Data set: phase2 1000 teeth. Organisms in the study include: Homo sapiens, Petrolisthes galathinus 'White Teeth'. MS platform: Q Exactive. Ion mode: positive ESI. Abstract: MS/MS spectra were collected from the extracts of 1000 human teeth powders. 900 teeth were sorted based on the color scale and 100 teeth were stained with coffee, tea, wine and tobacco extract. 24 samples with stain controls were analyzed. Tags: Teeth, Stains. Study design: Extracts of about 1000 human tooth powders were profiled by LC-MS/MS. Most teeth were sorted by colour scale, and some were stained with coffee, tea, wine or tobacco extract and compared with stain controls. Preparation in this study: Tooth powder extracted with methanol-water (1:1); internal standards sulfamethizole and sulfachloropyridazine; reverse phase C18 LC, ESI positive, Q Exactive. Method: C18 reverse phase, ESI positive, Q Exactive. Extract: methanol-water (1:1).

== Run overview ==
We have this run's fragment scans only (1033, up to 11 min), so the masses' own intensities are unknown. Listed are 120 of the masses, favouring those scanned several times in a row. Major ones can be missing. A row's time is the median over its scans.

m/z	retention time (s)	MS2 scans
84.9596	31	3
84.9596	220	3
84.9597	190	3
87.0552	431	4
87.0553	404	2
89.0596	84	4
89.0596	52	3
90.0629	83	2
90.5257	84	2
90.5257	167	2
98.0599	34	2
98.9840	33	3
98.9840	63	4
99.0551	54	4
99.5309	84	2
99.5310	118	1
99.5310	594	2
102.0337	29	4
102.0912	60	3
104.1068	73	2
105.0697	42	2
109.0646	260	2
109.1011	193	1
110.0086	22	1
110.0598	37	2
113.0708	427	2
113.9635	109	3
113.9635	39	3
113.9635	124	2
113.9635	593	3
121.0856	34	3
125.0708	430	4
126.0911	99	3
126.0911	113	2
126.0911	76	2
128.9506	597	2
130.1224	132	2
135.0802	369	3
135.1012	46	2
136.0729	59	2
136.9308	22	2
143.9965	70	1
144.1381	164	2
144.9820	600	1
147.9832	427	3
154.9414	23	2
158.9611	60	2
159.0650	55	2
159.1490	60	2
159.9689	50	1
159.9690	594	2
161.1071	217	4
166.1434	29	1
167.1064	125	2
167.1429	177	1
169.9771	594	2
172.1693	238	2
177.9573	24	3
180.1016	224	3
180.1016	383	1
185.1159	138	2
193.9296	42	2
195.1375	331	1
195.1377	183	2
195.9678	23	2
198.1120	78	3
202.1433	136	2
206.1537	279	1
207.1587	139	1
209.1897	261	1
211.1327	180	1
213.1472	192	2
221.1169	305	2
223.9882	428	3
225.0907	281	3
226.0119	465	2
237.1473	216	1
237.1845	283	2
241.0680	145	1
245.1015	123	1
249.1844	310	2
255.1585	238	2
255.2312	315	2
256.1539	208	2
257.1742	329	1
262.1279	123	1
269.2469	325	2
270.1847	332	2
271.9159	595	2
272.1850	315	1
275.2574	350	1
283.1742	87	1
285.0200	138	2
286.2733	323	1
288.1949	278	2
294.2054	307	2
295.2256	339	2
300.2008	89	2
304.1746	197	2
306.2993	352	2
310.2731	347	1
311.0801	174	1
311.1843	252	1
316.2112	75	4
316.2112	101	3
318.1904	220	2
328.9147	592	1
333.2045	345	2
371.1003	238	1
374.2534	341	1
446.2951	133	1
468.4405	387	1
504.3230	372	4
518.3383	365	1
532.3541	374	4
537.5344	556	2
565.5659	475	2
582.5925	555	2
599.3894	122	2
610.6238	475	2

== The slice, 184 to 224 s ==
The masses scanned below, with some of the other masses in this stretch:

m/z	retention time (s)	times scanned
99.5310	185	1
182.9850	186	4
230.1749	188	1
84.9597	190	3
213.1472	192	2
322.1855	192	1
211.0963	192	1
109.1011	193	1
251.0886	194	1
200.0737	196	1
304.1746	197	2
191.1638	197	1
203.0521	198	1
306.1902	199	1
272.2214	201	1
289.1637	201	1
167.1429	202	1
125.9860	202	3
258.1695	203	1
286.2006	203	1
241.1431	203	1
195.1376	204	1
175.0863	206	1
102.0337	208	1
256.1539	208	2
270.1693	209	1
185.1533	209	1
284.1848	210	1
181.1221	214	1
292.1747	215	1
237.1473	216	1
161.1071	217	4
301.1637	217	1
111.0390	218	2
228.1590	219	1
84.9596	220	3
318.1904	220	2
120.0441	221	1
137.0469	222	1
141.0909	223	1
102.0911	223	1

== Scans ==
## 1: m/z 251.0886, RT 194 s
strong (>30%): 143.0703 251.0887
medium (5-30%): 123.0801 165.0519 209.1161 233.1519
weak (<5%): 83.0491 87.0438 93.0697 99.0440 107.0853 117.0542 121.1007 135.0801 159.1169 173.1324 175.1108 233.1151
Tentatively C=C(C)C(=O)OCC(O)COC(=O)C(=C)C or a related isomer (C11H16O5, [M+Na]+). Confidence 0.50. Class: Glycerolipids.
Chance of each structure for C11H16O5 [M+Na]+:
C=C(C)C(=O)OCC(O)COC(=O)C(=C)C (0.35)
(3-but-2-enoyloxy-2-hydroxypropyl) but-2-enoate, CC=CC(=O)OCC(O)COC(=O)C=CC (0.08)
C=C(C)C(=O)OCC(CO)OC(=O)C(=C)C (0.05)
not listed (0.52)
Peaks:
251.0887 precursor
165.0519 C7H10NaO3+ loss of C4H6O2
143.0703 C7H11O3+
135.0801 C9H11O+
123.0801 C8H11O+
121.1007 C9H13+
117.0542 C5H9O3+
107.0853 C8H11+
99.0440 C5H7O2+
93.0697 C7H9+
87.0438 C4H7O2+
83.0491 C5H7O+

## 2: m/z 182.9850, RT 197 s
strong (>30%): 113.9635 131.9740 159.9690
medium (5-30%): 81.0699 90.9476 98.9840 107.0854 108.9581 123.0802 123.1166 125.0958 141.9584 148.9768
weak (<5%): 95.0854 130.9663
Likely inorganic or metal-containing ion. Confidence 0.80.

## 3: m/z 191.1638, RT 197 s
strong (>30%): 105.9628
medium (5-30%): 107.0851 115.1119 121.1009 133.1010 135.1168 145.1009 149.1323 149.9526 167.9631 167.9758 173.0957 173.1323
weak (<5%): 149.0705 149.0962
Small ions: 115.1119 C7H15O+.

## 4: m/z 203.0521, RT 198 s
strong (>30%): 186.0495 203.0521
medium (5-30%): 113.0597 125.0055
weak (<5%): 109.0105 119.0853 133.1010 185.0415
Tentatively Diphenylsulfoxide, [O-][S+](c1ccccc1)c1ccccc1 (C12H10OS, [M+H]+). Confidence 0.64. Class: Benzene and substituted derivatives.
Chance of each structure for C12H10OS [M+H]+:
Diphenylsulfoxide, [O-][S+](c1ccccc1)c1ccccc1 (0.64)
not listed (0.36)
Peaks:
203.0521 precursor
186.0495 C12H10S+•
185.0415 C12H9S+ loss of H2O
125.0055 C6H5OS+ loss of C6H6
109.0105 C6H5S+ loss of C6H6O

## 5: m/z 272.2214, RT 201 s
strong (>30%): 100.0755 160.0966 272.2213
Likely formula C15H29NO3 ([M+H]+, ion C15H30NO3+). Confidence 0.96.
Peaks:
272.2213 precursor
160.0966 C7H14NO3+
100.0755 C5H10NO+

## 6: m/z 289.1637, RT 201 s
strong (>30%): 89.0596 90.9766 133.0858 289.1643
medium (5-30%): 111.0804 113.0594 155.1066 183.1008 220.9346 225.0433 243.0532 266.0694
Likely formula C14H24O6 ([M+H]+, ion C14H25O6+). Confidence 0.89. Class: Carboxylic acids and derivatives. A better scan would help confirm this.
Peaks:
289.1643 precursor
183.1008 C10H15O3+
155.1066 C9H15O2+
133.0858 C6H13O3+
113.0594 C6H9O2+
111.0804 C7H11O+
89.0596 C4H9O2+

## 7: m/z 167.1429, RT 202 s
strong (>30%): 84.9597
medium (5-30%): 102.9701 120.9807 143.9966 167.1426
The ion is C11H19O+. This ion alone may not settle the call. Much of the strong signal is not assigned to this ion.

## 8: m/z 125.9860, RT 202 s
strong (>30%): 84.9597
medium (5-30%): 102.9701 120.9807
Probably not a sample metabolite as such: calcium adduct ion, CaC3H4NO2+. Confidence 0.65.

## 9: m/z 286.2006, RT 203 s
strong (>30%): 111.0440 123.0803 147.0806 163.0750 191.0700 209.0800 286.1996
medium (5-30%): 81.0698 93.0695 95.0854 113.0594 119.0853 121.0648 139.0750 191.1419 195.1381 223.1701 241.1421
Likely formula C15H24O4 ([M+NH4]+, ion C15H28NO4+). Confidence 0.84.
Peaks:
286.1996 precursor
241.1421 C13H21O4+ loss of C2H7N
195.1381 C12H19O2+ loss of C3H9NO2
191.1419 C13H19O+
147.0806 C10H11O+
139.0750 C8H11O2+
123.0803 C8H11O+
121.0648 C8H9O+
119.0853 C9H11+
113.0594 C6H9O2+
111.0440 C6H7O2+
95.0854 C7H11+
93.0695 C7H9+
81.0698 C6H9+

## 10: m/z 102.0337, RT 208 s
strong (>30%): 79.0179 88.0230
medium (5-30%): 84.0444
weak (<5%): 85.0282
Ion formula probably C7H4N+. This ion alone may not settle the call. Much of the strong signal is not assigned to this ion.

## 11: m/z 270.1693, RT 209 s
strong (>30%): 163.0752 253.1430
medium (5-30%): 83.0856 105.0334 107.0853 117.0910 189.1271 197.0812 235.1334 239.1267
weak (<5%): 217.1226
Likely formula C14H20O4 ([M+NH4]+, ion C14H24NO4+). Confidence 0.76.
Peaks:
253.1430 C14H21O4+ loss of NH3
239.1267 C13H19O4+ loss of CH5N
235.1334 C14H19O3+ loss of H2O + NH3
217.1226 C14H17O2+ loss of 2 H2O + NH3
197.0812 C10H13O4+ loss of C4H11N
189.1271 C13H17O+
117.0910 C6H13O2+
107.0853 C8H11+
105.0334 C7H5O+
83.0856 C6H11+

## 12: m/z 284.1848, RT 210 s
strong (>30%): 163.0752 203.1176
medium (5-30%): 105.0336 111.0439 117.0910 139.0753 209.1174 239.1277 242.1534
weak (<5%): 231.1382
The ion is C15H26NO4+. A better scan would help confirm this. Much of the strong signal is not assigned to this ion.

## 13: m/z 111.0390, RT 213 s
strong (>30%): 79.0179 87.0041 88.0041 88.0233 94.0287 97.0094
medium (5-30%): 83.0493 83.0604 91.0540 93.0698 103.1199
Unknown.

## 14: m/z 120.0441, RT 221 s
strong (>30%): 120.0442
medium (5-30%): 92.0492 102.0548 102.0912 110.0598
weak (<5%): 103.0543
Likely 4-aminobenzoic acid, Nc1ccc(C(=O)O)cc1 (C7H7NO2, [M+H-H2O]+).

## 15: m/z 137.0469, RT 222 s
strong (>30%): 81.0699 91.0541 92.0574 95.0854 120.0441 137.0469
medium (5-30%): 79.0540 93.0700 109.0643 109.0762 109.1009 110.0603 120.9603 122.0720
Small ions: 91.0541 C7H7+, 79.0540 C6H7+. Often a marker: 91.0541 (benzyl or tropylium); isomers are possible.

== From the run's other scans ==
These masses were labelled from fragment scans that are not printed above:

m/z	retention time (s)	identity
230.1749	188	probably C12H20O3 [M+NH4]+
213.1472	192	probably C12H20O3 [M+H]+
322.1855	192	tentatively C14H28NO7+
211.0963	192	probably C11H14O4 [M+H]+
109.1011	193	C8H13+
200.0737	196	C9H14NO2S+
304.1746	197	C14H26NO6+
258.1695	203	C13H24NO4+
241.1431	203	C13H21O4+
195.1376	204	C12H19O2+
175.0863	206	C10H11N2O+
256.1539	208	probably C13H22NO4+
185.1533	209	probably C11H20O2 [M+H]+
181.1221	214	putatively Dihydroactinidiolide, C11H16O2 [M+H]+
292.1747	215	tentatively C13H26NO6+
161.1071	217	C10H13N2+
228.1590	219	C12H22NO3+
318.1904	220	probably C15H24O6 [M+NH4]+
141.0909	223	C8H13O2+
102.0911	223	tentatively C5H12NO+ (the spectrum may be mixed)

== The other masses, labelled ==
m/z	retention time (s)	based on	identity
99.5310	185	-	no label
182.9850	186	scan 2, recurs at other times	probably an inorganic or metal-containing ion (perhaps background, or a peak's tail)
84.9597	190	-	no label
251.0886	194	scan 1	tentatively C=C(C)C(=O)OCC(O)COC(=O)C(=C)C or an isomer, C11H16O5 [M+Na]+
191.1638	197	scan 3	no label
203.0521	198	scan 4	tentatively Diphenylsulfoxide, C12H10OS [M+H]+, usually a lab contaminant
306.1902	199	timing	probably [M+NH4]+ of the molecule that gives 289.1637 (C14H24O6)
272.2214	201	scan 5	probably C15H29NO3 [M+H]+
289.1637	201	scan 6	probably C14H24O6 [M+H]+
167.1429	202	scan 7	probably C11H19O+ (the spectrum may be mixed)
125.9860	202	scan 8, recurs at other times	probably a calcium adduct ion (perhaps background, or a peak's tail)
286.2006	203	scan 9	probably C15H24O4 [M+NH4]+
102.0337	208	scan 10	tentatively C7H4N+ (the spectrum may be mixed)
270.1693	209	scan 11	probably C14H20O4 [M+NH4]+
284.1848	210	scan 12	probably C15H26NO4+ (the spectrum may be mixed)
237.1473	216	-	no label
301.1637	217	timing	probably [M+H]+ of the molecule that gives 318.1904 (C15H24O6)
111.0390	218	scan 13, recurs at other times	no label (perhaps background, or a peak's tail)
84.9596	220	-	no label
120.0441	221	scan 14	likely 4-aminobenzoic acid, C7H7NO2 [M+H-H2O]+
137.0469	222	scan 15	no label

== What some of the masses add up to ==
- At 201 s, 2 masses probably come from one molecule, C14H24O6: 289.1637 [M+H]+ and 306.1902 [M+NH4]+.
- At 220 s, 2 masses probably come from one molecule, C15H24O6: 318.1904 [M+NH4]+ and 301.1637 [M+H]+.